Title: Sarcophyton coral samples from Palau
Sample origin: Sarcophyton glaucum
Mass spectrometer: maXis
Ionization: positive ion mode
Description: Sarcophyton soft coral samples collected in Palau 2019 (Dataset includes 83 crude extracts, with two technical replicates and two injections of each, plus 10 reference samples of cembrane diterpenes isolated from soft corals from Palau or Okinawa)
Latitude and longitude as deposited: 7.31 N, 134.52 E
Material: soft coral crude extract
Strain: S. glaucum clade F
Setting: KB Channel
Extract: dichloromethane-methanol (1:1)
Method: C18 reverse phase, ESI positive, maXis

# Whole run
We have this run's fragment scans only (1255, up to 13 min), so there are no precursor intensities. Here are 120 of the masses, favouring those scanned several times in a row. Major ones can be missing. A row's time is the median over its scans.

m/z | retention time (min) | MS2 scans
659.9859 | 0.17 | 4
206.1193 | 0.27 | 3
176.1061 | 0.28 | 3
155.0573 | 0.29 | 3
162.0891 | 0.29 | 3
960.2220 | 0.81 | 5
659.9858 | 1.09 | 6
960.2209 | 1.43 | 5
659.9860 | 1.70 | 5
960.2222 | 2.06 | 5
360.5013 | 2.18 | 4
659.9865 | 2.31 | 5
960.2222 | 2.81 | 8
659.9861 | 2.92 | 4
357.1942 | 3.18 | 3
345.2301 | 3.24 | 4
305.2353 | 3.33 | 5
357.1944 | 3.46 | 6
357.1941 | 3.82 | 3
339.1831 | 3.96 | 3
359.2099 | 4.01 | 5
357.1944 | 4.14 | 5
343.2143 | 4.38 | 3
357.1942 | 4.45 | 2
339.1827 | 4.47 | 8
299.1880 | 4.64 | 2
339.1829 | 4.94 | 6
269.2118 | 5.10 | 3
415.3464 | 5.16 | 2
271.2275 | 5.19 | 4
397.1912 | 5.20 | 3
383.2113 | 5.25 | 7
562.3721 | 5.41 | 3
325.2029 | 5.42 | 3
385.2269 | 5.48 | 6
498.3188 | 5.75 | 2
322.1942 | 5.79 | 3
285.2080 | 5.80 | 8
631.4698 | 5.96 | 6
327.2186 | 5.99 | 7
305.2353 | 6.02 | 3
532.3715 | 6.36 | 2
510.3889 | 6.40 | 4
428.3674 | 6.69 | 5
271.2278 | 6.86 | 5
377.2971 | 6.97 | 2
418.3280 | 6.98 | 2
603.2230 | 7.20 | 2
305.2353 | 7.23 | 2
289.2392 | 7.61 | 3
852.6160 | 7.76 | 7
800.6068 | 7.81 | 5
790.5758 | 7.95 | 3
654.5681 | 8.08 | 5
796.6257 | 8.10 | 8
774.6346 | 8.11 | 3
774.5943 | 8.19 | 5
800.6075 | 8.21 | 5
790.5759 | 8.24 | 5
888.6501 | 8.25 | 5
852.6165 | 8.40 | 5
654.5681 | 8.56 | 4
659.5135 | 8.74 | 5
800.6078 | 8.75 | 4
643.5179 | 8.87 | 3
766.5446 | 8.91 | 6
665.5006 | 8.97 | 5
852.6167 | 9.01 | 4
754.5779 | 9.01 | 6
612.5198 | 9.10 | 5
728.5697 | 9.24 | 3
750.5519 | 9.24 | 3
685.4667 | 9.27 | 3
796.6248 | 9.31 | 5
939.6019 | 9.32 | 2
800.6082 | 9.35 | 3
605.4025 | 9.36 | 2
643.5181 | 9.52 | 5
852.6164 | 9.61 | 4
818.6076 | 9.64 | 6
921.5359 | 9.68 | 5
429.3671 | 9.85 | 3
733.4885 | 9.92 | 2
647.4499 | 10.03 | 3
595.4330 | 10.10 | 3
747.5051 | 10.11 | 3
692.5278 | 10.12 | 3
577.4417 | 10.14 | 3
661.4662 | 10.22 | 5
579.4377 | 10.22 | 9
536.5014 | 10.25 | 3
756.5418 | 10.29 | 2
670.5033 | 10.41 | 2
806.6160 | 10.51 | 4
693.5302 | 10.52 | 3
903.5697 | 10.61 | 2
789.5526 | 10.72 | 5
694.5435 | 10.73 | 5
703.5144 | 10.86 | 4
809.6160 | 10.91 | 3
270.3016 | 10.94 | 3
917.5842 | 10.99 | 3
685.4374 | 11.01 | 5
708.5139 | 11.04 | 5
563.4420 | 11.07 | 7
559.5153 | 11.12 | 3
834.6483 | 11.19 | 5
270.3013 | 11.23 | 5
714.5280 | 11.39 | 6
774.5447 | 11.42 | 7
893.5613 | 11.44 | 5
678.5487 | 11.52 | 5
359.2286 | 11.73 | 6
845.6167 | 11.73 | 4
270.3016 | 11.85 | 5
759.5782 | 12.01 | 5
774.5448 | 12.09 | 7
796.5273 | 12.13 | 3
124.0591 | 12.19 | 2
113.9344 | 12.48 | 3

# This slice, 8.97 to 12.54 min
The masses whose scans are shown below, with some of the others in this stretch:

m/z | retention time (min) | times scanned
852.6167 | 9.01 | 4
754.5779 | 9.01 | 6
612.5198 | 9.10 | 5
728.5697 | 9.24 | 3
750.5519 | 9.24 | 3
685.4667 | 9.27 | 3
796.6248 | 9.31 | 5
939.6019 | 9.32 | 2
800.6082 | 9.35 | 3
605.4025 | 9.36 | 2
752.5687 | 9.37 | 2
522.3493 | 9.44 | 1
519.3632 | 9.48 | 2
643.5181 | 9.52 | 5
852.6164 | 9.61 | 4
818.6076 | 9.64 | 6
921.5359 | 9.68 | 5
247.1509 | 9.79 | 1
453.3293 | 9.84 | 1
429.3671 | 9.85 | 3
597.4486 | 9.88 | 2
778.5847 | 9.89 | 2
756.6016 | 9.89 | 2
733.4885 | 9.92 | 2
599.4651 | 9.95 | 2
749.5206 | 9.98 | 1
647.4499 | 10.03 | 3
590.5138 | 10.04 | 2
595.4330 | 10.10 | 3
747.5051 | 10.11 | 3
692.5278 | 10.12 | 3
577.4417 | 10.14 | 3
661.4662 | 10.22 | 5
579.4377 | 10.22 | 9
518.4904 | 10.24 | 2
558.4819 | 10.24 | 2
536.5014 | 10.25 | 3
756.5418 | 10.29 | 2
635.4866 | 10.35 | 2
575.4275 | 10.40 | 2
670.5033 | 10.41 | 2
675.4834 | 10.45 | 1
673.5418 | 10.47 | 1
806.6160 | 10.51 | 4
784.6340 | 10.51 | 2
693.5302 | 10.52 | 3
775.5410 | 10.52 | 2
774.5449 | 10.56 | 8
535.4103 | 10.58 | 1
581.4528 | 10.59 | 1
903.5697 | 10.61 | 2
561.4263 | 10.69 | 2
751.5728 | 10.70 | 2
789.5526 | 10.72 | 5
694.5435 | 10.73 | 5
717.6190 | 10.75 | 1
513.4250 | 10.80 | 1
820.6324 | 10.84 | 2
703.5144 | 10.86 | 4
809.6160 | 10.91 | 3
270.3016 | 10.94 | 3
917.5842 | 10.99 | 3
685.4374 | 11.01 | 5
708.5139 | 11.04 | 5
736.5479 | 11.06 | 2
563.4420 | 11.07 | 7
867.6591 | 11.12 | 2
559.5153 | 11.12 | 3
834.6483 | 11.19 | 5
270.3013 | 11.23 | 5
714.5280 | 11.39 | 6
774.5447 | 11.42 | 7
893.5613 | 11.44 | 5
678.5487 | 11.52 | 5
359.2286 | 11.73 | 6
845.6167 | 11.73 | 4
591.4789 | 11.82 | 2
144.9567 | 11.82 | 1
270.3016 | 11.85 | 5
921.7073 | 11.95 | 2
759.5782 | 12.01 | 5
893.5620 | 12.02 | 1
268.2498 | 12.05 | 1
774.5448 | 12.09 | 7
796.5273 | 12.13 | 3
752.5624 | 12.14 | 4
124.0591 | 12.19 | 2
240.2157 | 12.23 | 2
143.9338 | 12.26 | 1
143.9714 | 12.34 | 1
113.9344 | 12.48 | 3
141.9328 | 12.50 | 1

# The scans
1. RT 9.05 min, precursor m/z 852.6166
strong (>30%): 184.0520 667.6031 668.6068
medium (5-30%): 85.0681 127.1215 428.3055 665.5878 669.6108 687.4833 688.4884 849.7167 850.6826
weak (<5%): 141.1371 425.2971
Ion formula probably C48H87NO9P+.
Peaks: 665.5878 C45H77O3+ (C3H10NO6P lost); 667.6031 C45H79O3+ (C3H8NO6P lost)

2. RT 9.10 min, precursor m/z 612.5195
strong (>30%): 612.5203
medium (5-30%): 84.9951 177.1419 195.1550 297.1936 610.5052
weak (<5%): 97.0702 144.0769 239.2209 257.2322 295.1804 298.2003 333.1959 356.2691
Small ions: 144.0769 C5H10N3O2+.

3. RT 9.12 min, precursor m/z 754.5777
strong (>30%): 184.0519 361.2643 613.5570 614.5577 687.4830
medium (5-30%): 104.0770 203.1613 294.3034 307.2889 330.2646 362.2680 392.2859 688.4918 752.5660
Tentatively the lipid PE O-38:4 (C43H80NO7P, [M+H]+).
Peaks: 330.2646 C18H36NO4+; 613.5570 C41H73O3+ (C2H8NO4P lost)

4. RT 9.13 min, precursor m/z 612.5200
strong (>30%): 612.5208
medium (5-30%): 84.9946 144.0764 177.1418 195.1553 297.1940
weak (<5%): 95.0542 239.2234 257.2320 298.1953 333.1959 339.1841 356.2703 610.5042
Small ions: 144.0764 C5H10N3O2+.

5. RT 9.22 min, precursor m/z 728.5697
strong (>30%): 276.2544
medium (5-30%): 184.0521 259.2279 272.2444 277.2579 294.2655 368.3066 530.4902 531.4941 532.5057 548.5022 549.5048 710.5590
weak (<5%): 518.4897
Ion formula probably C41H78NO9+. This scan alone may not settle the call.

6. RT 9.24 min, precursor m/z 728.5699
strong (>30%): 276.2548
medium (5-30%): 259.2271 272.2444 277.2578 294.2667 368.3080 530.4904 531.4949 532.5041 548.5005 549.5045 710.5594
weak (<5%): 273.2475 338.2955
Ion formula probably C41H78NO9+. This scan alone may not settle the call.

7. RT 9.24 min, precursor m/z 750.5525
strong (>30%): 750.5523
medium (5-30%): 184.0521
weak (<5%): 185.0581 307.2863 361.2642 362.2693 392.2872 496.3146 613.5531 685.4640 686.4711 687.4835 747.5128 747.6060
Tentatively the lipid HexCer 35:2;O3 (C41H77NO9, [M+Na]+). This ion alone may not settle the call.
Peaks: 184.0521 C12H8O2+•; 613.5531 C39H74NaO3+ (C2H3NO6 lost); 750.5523 precursor

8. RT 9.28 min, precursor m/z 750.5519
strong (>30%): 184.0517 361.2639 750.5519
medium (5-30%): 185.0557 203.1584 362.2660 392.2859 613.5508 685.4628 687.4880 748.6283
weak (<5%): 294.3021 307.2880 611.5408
Probably HexCer 35:2;O3, C41H77NO9, as [M+Na]+. This ion alone may not settle the call.
Peaks: 184.0517 C12H8O2+•; 613.5508 C39H74NaO3+ (C2H3NO6 lost); 750.5519 precursor

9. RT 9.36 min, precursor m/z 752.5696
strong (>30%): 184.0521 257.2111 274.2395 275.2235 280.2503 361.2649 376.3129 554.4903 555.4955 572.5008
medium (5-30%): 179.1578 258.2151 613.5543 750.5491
Ion formula probably C43H78NO9+.

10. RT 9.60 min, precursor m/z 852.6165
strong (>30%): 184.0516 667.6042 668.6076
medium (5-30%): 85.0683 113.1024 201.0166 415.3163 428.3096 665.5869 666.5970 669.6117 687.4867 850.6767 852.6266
Ion formula probably C48H87NO9P+.
Peaks: 201.0166 C4H10O7P+; 665.5869 C45H77O3+ (C3H10NO6P lost); 666.5970 C41H81NO3P+ (C7H6O6 lost); 667.6042 C45H79O3+ (C3H8NO6P lost)

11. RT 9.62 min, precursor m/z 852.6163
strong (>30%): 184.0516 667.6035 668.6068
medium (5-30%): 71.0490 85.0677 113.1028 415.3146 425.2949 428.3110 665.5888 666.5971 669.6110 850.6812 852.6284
Ion formula probably C48H87NO9P+.
Peaks: 71.0490 C4H7O+; 665.5888 C45H77O3+ (C3H10NO6P lost); 666.5971 C41H81NO3P+ (C7H6O6 lost); 667.6035 C45H79O3+ (C3H8NO6P lost)

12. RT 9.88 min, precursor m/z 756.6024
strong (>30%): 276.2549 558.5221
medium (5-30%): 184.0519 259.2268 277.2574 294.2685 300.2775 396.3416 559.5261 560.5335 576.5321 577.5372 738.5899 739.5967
Ion formula probably C43H82NO9+. This scan alone may not settle the call.

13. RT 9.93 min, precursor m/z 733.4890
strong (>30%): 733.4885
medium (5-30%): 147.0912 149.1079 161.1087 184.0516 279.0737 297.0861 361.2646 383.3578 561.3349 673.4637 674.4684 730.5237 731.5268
Small ions: 149.1079 C9H13N2+, 147.0912 C9H11N2+.

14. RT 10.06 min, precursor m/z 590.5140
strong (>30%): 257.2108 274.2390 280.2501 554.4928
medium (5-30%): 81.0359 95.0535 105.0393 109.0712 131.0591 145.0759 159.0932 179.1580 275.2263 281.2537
Neutral losses: 2 H2O to 554.4928. Small ions: 145.0759 C9H9N2+.

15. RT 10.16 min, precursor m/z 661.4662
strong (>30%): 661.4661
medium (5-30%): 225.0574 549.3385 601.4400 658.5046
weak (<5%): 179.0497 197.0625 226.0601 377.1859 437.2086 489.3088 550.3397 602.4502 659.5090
Ion formula probably C37H66NaO8+.

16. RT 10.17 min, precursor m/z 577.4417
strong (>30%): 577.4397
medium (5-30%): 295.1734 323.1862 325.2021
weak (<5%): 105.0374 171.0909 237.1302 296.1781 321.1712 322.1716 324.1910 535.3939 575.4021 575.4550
Neutral losses: C3H6 to 535.3939.

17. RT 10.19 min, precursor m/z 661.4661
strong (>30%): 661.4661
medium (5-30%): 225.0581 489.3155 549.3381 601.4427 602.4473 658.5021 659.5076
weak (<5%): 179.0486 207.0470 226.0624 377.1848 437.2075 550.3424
Ion formula probably C37H66NaO8+.

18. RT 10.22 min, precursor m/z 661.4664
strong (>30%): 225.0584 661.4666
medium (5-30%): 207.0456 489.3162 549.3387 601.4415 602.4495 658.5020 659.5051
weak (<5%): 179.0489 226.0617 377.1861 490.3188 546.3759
Ion formula probably C37H66NaO8+.

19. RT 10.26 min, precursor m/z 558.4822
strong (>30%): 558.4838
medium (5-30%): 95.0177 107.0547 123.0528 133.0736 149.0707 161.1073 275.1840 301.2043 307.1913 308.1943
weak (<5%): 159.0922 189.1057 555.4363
Small ions: 161.1073 C10H13N2+, 159.0922 C10H11N2+.

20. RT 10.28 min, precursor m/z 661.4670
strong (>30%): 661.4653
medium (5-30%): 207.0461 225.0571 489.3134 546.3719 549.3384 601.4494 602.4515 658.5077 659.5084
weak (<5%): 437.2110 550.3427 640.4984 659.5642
Ion formula probably C37H66NaO8+. This scan alone may not settle the call.

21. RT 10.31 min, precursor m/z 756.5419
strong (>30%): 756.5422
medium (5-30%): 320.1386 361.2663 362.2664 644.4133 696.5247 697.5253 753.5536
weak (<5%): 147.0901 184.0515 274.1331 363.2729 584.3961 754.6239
No confident match or formula.

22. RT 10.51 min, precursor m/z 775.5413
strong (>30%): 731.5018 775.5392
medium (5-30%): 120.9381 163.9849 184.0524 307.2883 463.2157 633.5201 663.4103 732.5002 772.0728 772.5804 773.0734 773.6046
No annotation.

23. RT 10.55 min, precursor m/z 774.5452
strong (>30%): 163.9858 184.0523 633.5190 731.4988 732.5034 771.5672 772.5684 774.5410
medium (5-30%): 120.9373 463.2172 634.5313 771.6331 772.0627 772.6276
Ion formula probably C45H77NO7P+. This scan alone may not settle the call.

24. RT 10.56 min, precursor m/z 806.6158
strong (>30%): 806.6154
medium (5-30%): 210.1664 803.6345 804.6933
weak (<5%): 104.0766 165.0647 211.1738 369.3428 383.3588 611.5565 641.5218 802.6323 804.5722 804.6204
Unassigned.

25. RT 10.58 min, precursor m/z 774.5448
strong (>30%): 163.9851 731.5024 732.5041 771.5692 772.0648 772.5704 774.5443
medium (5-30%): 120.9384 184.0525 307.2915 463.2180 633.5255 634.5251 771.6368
Ion formula probably C45H77NO7P+. This scan alone may not settle the call.

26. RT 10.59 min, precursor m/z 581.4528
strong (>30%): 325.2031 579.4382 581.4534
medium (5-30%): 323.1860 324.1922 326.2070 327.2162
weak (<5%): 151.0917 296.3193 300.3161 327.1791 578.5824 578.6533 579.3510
Formula candidates: C33H61N2O6+, score 0.08.

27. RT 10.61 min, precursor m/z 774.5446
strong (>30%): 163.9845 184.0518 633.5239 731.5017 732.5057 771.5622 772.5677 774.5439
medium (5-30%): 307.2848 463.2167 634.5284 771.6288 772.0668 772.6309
Ion formula probably C45H77NO7P+. This scan alone may not settle the call.

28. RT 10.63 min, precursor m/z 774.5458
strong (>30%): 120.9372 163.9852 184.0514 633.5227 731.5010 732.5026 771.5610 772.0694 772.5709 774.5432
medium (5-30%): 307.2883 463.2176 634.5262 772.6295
Ion formula probably C45H77NO7P+. This scan alone may not settle the call.

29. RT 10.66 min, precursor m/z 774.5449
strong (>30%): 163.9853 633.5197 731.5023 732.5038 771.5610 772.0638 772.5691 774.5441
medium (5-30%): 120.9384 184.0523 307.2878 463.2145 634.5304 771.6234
Ion formula probably C45H77NO7P+. This scan alone may not settle the call.

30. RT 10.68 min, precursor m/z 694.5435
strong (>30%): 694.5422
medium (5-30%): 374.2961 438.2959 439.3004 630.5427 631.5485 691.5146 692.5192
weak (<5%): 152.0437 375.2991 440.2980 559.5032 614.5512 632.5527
Reads as inorganic or metal-containing ion. This scan alone may not settle the call.

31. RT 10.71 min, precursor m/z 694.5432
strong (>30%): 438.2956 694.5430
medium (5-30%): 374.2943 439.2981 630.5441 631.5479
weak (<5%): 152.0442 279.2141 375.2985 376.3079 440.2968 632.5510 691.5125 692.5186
Reads as inorganic or metal-containing ion. This scan alone may not settle the call.

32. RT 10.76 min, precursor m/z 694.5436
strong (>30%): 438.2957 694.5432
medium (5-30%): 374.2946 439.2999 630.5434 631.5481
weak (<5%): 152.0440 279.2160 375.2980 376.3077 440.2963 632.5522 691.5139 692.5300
Reads as inorganic or metal-containing ion. This scan alone may not settle the call.

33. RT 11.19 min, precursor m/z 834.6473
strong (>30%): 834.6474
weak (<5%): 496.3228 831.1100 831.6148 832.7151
Ion formula probably C47H89NNaO9+. This ion alone may not settle the call.

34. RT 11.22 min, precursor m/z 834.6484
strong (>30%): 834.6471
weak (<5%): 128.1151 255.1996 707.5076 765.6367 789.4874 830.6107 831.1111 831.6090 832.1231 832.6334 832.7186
Ion formula probably C47H89NNaO9+. This ion alone may not settle the call.

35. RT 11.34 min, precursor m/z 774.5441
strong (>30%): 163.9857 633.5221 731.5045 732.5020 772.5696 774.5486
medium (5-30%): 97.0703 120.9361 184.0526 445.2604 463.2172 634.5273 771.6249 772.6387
Neutral losses: C2H8NO4P to 633.5221.

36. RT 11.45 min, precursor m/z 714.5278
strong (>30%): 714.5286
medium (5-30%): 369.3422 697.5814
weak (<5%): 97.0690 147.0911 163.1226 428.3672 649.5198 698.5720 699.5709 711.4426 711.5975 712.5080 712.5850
Small ions: 163.1226 C10H15N2+, 147.0911 C9H11N2+.

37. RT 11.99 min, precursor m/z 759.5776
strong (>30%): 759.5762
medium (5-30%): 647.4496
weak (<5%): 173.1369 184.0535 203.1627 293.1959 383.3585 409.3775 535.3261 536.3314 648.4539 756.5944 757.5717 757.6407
Unassigned.

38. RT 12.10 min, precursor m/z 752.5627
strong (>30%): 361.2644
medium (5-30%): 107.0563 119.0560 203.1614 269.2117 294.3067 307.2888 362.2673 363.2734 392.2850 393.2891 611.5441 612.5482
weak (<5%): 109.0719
Ion formula probably C43H79NO7P+. This scan alone may not settle the call.
Peaks: 269.2117 C16H29O3+; 612.5482 C37H75NO3P+ (C6H4O4 lost)

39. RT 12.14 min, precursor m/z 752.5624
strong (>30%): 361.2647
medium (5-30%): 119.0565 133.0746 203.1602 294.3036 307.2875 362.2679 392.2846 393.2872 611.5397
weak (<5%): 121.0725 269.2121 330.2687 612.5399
Tentatively the lipid PE O-38:5 (C43H78NO7P, [M+H]+). This scan alone may not settle the call.
Peaks: 611.5397 C41H71O3+ (C2H8NO4P lost)

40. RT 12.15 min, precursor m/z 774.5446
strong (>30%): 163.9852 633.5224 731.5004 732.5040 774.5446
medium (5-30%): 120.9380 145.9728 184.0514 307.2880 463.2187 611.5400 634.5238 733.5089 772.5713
Tentatively the lipid PE O-38:5 (C43H78NO7P, [M+Na]+). This ion alone may not settle the call.
Peaks: 611.5400 C41H71O3+ (C2H7NNaO4P lost); 731.5004 C41H73NaO7P+ (C2H5N lost); 774.5446 precursor

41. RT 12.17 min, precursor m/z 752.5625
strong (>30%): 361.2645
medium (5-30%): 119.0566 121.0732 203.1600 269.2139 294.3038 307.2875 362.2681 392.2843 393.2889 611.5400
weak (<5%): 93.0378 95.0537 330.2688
Tentatively the lipid PE O-38:5 (C43H78NO7P, [M+H]+). This scan alone may not settle the call.
Peaks: 611.5400 C41H71O3+ (C2H8NO4P lost)

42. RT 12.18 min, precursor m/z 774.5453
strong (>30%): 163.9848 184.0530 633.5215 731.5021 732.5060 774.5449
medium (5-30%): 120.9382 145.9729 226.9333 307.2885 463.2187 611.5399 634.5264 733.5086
Ion formula probably C43H78NNaO7P+. This ion alone may not settle the call.
Peaks: 611.5399 C41H71O3+ (C2H7NNaO4P lost); 633.5215 C41H70NaO3+ (C2H8NO4P lost); 774.5449 precursor

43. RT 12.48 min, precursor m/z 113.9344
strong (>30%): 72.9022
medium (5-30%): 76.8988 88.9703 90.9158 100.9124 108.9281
Reads as inorganic or metal-containing ion.

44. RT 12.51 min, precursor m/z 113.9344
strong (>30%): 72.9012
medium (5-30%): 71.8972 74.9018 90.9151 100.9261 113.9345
Reads as inorganic or metal-containing ion.

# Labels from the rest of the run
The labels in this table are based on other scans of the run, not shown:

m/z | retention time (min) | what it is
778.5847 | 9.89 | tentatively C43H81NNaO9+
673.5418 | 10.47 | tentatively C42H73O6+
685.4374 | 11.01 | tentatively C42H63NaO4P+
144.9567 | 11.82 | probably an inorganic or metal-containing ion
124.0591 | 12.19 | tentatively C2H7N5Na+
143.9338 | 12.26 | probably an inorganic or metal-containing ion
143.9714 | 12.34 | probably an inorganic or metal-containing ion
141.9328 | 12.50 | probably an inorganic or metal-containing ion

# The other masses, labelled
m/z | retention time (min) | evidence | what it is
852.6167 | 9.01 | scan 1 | tentatively C48H87NO9P+
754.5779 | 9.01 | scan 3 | tentatively PE O-38:4, C43H80NO7P [M+H]+
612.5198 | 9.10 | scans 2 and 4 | unknown
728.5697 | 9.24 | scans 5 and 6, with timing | probably [M+H]+ of the molecule that gives 750.5519 (likely HexCer 35:2;O3)
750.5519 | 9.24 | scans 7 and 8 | likely HexCer 35:2;O3, C41H77NO9 [M+Na]+
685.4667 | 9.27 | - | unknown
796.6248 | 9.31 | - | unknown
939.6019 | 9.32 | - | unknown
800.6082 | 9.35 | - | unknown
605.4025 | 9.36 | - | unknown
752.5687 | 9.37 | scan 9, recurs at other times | tentatively C43H78NO9+ (perhaps background, or a peak's tail)
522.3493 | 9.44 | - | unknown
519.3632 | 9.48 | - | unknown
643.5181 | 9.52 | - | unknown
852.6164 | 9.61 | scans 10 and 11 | tentatively C48H87NO9P+
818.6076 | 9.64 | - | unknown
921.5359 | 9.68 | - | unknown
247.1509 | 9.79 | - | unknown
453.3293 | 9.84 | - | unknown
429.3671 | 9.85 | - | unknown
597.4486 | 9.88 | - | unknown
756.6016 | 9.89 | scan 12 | tentatively C43H82NO9+
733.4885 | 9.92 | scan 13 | unknown
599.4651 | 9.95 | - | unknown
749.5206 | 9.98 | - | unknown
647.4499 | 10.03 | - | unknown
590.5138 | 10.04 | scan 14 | unknown
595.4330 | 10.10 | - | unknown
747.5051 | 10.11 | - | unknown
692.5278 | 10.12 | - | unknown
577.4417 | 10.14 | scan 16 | unknown
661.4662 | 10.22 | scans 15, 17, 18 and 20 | tentatively C37H66NaO8+
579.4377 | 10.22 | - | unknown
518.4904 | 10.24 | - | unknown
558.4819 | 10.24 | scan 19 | unknown
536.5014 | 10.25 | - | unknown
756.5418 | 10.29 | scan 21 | unknown
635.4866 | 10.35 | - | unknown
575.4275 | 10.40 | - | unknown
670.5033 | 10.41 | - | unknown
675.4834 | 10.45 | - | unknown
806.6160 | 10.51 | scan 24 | unknown
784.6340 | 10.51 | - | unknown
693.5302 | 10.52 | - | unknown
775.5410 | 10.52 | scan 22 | unknown
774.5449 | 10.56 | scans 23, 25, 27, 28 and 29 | tentatively C45H77NO7P+
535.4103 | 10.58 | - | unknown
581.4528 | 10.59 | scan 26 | unknown
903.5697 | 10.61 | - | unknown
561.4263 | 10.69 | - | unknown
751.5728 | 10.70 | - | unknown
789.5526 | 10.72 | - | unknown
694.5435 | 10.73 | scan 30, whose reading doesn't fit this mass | unknown
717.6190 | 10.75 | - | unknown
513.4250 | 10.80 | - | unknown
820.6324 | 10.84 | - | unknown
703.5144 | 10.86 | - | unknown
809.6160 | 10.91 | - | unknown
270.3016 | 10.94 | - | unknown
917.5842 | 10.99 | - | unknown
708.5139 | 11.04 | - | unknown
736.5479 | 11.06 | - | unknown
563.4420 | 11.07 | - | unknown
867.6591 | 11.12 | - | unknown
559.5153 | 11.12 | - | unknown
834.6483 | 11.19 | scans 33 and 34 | tentatively C47H89NNaO9+
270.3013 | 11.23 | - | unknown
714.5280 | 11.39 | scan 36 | unknown
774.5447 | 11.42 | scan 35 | unknown
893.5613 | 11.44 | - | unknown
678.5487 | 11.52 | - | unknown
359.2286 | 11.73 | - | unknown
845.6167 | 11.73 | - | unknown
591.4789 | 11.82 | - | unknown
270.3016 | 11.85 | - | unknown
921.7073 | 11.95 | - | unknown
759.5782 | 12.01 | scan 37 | unknown
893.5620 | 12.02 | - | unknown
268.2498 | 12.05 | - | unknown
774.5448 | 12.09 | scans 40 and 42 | tentatively PE O-38:5, C43H78NO7P [M+Na]+
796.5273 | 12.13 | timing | probably [M+2Na-H]+ of the molecule that gives 774.5448 (tentatively PE O-38:5)
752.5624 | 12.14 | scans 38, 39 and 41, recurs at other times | tentatively PE O-38:5, C43H78NO7P [M+H]+ (perhaps background, or a peak's tail)
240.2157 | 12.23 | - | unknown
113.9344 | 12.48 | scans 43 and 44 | probably an inorganic or metal-containing ion

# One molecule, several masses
- At 9.24 min, 2 masses probably come from one molecule, likely HexCer 35:2;O3 (C41H77NO9): 750.5519 [M+Na]+ and 728.5697 [M+H]+.
- At 12.09 min, 2 masses probably come from one molecule, tentatively PE O-38:5 (C43H78NO7P): 774.5448 [M+Na]+ and 796.5273 [M+2Na-H]+.